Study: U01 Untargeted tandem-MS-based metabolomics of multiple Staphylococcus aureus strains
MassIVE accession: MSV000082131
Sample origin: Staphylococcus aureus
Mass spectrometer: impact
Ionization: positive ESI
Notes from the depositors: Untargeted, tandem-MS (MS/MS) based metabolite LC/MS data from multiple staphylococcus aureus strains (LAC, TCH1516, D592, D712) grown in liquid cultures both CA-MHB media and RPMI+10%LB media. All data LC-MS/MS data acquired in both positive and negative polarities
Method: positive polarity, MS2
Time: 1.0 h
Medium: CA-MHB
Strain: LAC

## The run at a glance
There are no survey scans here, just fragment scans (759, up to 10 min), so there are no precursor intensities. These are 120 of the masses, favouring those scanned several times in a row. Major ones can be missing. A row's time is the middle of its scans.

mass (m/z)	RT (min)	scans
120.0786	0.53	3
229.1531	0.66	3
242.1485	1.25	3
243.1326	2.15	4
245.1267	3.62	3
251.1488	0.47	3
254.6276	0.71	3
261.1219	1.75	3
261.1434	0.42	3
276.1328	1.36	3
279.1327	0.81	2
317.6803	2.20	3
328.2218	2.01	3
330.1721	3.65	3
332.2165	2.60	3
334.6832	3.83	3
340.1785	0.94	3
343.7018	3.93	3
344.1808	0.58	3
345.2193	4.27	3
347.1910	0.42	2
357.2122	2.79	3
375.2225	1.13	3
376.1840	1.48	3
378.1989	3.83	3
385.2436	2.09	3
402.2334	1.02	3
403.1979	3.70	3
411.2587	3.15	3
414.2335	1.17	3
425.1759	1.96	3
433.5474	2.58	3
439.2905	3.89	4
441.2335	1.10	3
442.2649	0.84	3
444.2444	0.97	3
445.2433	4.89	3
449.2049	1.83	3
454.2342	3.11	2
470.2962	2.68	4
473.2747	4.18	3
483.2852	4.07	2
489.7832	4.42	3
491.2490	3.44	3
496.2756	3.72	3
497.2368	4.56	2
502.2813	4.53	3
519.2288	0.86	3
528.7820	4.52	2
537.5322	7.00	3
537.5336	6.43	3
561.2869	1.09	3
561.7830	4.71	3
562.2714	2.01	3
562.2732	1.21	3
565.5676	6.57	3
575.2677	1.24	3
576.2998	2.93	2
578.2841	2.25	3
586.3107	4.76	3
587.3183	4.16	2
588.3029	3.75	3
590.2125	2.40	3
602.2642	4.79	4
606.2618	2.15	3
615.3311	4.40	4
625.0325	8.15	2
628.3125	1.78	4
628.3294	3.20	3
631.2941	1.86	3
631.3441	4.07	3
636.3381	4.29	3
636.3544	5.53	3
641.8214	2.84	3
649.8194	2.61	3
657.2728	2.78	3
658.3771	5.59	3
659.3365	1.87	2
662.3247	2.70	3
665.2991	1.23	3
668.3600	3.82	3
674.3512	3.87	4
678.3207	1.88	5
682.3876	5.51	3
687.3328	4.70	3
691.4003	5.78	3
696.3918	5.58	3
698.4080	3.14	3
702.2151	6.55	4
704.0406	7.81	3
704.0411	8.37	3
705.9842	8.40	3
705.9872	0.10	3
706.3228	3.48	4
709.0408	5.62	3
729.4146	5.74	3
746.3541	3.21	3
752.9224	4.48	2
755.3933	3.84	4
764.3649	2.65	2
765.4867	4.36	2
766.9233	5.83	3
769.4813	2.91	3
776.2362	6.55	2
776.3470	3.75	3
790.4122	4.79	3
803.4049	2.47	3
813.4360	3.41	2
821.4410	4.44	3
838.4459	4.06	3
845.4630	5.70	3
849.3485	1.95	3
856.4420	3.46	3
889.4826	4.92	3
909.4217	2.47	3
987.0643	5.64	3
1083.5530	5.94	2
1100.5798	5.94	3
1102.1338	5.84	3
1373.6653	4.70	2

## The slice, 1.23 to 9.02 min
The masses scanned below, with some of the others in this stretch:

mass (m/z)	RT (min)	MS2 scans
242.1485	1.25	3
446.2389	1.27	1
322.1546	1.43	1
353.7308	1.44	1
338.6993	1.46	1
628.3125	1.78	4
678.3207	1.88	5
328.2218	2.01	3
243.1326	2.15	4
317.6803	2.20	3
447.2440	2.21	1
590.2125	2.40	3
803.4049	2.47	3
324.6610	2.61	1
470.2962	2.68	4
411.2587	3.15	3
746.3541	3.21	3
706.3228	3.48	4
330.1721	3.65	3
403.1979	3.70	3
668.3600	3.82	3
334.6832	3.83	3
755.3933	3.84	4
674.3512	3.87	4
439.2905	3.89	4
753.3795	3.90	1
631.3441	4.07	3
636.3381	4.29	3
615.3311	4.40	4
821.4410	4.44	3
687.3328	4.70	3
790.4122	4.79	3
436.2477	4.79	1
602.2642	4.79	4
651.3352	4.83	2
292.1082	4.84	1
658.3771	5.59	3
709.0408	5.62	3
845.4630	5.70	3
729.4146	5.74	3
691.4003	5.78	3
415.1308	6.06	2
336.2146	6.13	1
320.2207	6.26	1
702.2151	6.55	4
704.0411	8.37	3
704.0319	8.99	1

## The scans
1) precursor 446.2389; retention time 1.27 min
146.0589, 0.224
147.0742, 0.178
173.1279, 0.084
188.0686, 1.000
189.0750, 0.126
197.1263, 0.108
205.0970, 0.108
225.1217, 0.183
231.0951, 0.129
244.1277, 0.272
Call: Ion C22H32N5O5+, likely [M+H]+ of C22H31N5O5; structure open. This scan alone may not settle the call.
Peak assignments: m/z 146.0589 C9H8NO+ | m/z 173.1279 C8H17N2O2+ | m/z 188.0686 C11H10NO2+ | m/z 205.0970 C11H13N2O2+ | m/z 225.1217 C11H17N2O3+ | m/z 244.1277 C10H18N3O4+
Ranked candidates for C22H31N5O5 [M+H]+: CC(C)CC(NC(=O)C(N)CCC(N)=O)C(=O)NC(Cc1c[nH]c2ccccc12)C(=O)O, p=0.23 | CCC(C)C(NC(=O)C(N)CCC(N)=O)C(=O)NC(Cc1c[nH]c2ccccc12)C(=O)O, p=0.05 | CC(C)CC(N)C(=O)NC(CCC(N)=O)C(=O)NC(Cc1c[nH]c2ccccc12)C(=O)O, p=0.05 | something else, p=0.67

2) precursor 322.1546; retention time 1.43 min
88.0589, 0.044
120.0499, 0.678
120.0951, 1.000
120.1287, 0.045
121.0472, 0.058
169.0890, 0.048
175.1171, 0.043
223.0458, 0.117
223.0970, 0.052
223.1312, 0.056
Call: Best ion formula, uncertain: C19H20N3O2+. Some main peaks are unassigned, so the spectrum may be mixed.

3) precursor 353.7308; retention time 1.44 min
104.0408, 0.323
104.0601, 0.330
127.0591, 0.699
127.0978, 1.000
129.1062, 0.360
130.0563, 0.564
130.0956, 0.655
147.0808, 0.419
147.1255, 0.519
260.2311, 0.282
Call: Fragments with one fitting formula: 130.0956 C5H12N3O+. Formula: undetermined. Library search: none.

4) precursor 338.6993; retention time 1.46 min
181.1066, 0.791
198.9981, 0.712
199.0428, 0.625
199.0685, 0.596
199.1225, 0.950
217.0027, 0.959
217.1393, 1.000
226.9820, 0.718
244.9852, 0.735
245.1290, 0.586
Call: Formula: undetermined. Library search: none.

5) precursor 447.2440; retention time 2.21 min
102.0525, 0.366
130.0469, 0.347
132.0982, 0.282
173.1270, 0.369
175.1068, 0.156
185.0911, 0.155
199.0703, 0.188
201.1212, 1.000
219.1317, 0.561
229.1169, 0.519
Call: Ion C19H35N4O8+, likely [M+H]+ of C19H34N4O8; structure open. This scan alone may not settle the call.
Peak assignments: m/z 173.1270 C8H17N2O2+ | m/z 175.1068 C7H15N2O3+ | m/z 185.0911 C8H13N2O3+ | m/z 199.0703 C8H11N2O4+ | m/z 201.1212 C9H17N2O3+ | m/z 219.1317 C9H19N2O4+ | m/z 229.1169 C10H17N2O4+

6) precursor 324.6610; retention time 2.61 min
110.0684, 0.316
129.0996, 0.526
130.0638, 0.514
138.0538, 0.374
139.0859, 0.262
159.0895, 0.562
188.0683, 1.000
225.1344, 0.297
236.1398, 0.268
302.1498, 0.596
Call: Formula: undetermined. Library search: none.

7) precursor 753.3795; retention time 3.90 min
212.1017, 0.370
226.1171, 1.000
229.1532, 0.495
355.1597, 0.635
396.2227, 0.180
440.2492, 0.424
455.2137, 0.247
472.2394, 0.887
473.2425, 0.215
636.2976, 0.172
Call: Ion C33H53N8O12+, likely [M+H]+ of C33H52N8O12; structure open.
Peak assignments: m/z 212.1017 C9H14N3O3+ | m/z 226.1171 C10H16N3O3+ | m/z 229.1532 C11H21N2O3+

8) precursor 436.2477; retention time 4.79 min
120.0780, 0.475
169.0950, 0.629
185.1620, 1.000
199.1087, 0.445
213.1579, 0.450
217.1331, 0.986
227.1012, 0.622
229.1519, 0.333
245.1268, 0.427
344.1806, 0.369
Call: Best ion formula, uncertain: C22H34N3O6+. This spectrum alone may not be enough to confirm it.
Peak assignments: m/z 169.0950 C8H13N2O2+ | m/z 213.1579 C11H21N2O2+ | m/z 217.1331 C13H17N2O+ | m/z 227.1012 C10H15N2O4+ | m/z 229.1519 C11H21N2O3+ | m/z 245.1268 C14H17N2O2+ | m/z 344.1806 C15H26N3O6+ (loss of C7H8)

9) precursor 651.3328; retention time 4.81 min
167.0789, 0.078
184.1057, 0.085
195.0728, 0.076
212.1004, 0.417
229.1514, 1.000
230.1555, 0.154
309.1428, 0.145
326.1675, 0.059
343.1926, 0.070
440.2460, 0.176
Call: Ion C30H47N6O10+, likely [M+H]+ of C30H46N6O10; structure open. This scan alone may not settle the call.

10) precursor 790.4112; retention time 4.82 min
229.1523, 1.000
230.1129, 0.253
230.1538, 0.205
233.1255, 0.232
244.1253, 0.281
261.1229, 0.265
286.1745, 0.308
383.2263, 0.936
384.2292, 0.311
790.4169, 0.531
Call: Tentatively CCC(C)C(NC(=O)C1CCCN1C(=O)CNC(=O)C1CCCN1C(=O)C(Cc1ccccc1)NC(=O)C1CCCN1C(=O)C(N)Cc1ccc(O)cc1)C(=O)O or a related isomer (C41H55N7O9, [M+H]+).
Peak assignments: m/z 244.1253 C5H18N5O6+ | m/z 261.1229 C14H17N2O3+ | m/z 790.4169 C41H56N7O9+ (precursor)
Ranked candidates for C41H55N7O9 [M+H]+: CCC(C)C(NC(=O)C1CCCN1C(=O)CNC(=O)C1CCCN1C(=O)C(Cc1ccccc1)NC(=O)C1CCCN1C(=O)C(N)Cc1ccc(O)cc1)C(=O)O, p=0.40 | CC(C)CC(NC(=O)C1CCCN1C(=O)CNC(=O)C1CCCN1C(=O)C(Cc1ccccc1)NC(=O)C1CCCN1C(=O)C(N)Cc1ccc(O)cc1)C(=O)O (in silico), p=0.04 | something else, p=0.56

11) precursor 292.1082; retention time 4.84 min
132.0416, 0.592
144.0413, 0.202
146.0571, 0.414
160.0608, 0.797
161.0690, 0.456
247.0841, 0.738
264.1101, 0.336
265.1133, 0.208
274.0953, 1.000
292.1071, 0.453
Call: Ion C17H14N3O2+, likely [M+H]+ of C17H13N3O2; structure open. Class: Diazanaphthalenes. This scan alone may not settle the call.
Peak assignments: m/z 161.0690 C9H9N2O+ | m/z 247.0841 C16H11N2O+ (loss of CH3NO) | m/z 264.1101 C16H14N3O+ (loss of CO) | m/z 274.0953 C17H12N3O+ (loss of H2O) | m/z 292.1071 C17H14N3O2+ (precursor)
Ranked candidates for C17H13N3O2 [M+H]+: O=C1Nc2ccccc2C1Cc1nc2ccccc2c(=O)[nH]1 (in silico), p=0.11 | O=c1c2ccccc2nc2n1C1Nc3ccccc3C1(O)C2, p=0.07 | something else, p=0.82

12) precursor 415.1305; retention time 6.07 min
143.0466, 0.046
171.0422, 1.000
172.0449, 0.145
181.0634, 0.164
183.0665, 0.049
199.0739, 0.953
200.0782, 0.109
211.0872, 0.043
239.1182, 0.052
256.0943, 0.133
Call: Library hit: nafcillin; C21H22N2O5S; [M+H]+; CCOc1ccc2ccccc2c1C(=O)NC1C(=O)N2C1SC(C)(C)C2C(=O)O. Class: Organic acids and derivatives / Carboxylic acids and derivatives.
Peak assignments: m/z 256.0943 C15H14NO3+

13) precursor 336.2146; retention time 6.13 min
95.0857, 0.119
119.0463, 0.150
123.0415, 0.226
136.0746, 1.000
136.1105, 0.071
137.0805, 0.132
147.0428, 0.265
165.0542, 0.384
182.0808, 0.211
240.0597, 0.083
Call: C10:0 N-Acyl Tyrosine, C19H29NO4, [M+H]+, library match (level 2). SMILES CCCCCCCCCC(=O)NC(Cc1ccc(O)cc1)C(=O)O. Belongs to Carboxylic acids and derivatives.
Peak assignments: m/z 95.0857 C7H11+ | m/z 136.0746 C8H10NO+ tyrosine immonium | m/z 147.0428 C9H7O2+ | m/z 165.0542 C9H9O3+ (*C(Cc1ccc(O)cc1)C(=O)O) | m/z 182.0808 C9H12NO3+ (*NC(Cc1ccc(O)cc1)C(=O)O)

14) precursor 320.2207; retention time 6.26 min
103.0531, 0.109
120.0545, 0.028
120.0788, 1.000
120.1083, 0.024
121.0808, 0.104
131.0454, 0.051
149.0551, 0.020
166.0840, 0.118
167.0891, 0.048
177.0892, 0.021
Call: C19H29NO3, seen as [M+H]+. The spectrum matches Phe-C10:0, C(Cc1ccccc1)(NC(=O)CCCCCCCCC)C(=O)O (MSI level 2).
Peak assignments: m/z 103.0531 C8H7+ | m/z 120.0788 C8H10N+ phenylalanine immonium | m/z 166.0840 C9H12NO2+ (*NC(Cc1ccccc1)C(=O)O)

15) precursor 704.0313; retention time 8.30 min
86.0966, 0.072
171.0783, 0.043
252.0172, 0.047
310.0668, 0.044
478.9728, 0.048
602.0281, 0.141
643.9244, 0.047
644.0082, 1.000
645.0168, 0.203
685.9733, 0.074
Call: Neutral losses: C2H4O2 to 644.0082. Fragments with one fitting formula: 86.0966 C5H12N+. Formula: undetermined. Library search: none.

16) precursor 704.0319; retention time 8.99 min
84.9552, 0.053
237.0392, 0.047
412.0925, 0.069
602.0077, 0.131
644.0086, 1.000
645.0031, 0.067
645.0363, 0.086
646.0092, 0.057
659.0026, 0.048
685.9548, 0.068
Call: Best formula C18H21F2N5O20 as [M+K]+; not identified further.
Peak assignments: m/z 645.0363 C17H20F2KN4O18+ (loss of CHNO2)

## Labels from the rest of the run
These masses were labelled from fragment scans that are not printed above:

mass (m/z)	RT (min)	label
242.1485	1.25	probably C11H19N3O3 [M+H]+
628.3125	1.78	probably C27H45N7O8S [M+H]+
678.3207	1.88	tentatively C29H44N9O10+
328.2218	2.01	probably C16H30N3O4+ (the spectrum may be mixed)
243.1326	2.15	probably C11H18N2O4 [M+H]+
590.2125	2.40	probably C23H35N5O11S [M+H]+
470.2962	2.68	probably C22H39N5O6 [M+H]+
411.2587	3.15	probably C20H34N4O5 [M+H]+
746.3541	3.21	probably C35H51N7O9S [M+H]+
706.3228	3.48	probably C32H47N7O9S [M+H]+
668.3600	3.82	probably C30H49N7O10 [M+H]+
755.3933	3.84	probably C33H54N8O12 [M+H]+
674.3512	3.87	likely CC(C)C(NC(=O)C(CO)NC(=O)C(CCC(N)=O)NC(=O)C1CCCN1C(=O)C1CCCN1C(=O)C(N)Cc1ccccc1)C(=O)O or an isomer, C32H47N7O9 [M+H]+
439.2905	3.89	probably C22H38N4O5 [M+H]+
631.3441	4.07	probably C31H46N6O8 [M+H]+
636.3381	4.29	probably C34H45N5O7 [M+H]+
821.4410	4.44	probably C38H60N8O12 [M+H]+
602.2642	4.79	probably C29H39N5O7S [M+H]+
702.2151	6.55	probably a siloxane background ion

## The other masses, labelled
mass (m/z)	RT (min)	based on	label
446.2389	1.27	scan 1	probably C22H31N5O5 [M+H]+
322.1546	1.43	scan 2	tentatively C19H20N3O2+ (the spectrum may be mixed)
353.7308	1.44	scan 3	unknown
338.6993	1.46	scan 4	unknown
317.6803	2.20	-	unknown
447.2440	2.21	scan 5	probably C19H34N4O8 [M+H]+
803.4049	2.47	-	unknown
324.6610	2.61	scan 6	unknown
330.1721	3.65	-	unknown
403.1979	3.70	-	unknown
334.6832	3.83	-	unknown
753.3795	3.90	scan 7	probably C33H52N8O12 [M+H]+
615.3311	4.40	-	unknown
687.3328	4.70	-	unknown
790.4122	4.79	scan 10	tentatively CCC(C)C(NC(=O)C1CCCN1C(=O)CNC(=O)C1CCCN1C(=O)C(Cc1ccccc1)NC(=O)C1CCCN1C(=O)C(N)Cc1ccc(O)cc1)C(=O)O or an isomer, C41H55N7O9 [M+H]+
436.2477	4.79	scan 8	tentatively C22H34N3O6+
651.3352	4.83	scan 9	probably C30H46N6O10 [M+H]+
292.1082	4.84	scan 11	probably C17H13N3O2 [M+H]+
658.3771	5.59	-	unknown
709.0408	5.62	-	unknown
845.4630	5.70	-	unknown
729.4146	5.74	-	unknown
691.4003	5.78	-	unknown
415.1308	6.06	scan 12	putatively nafcillin, C21H22N2O5S [M+H]+
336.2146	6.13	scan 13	putatively C10:0 N-Acyl Tyrosine, C19H29NO4 [M+H]+
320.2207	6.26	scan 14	putatively Phe-C10:0, C19H29NO3 [M+H]+
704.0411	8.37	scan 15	unknown
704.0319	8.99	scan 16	probably C18H21F2N5O20 [M+K]+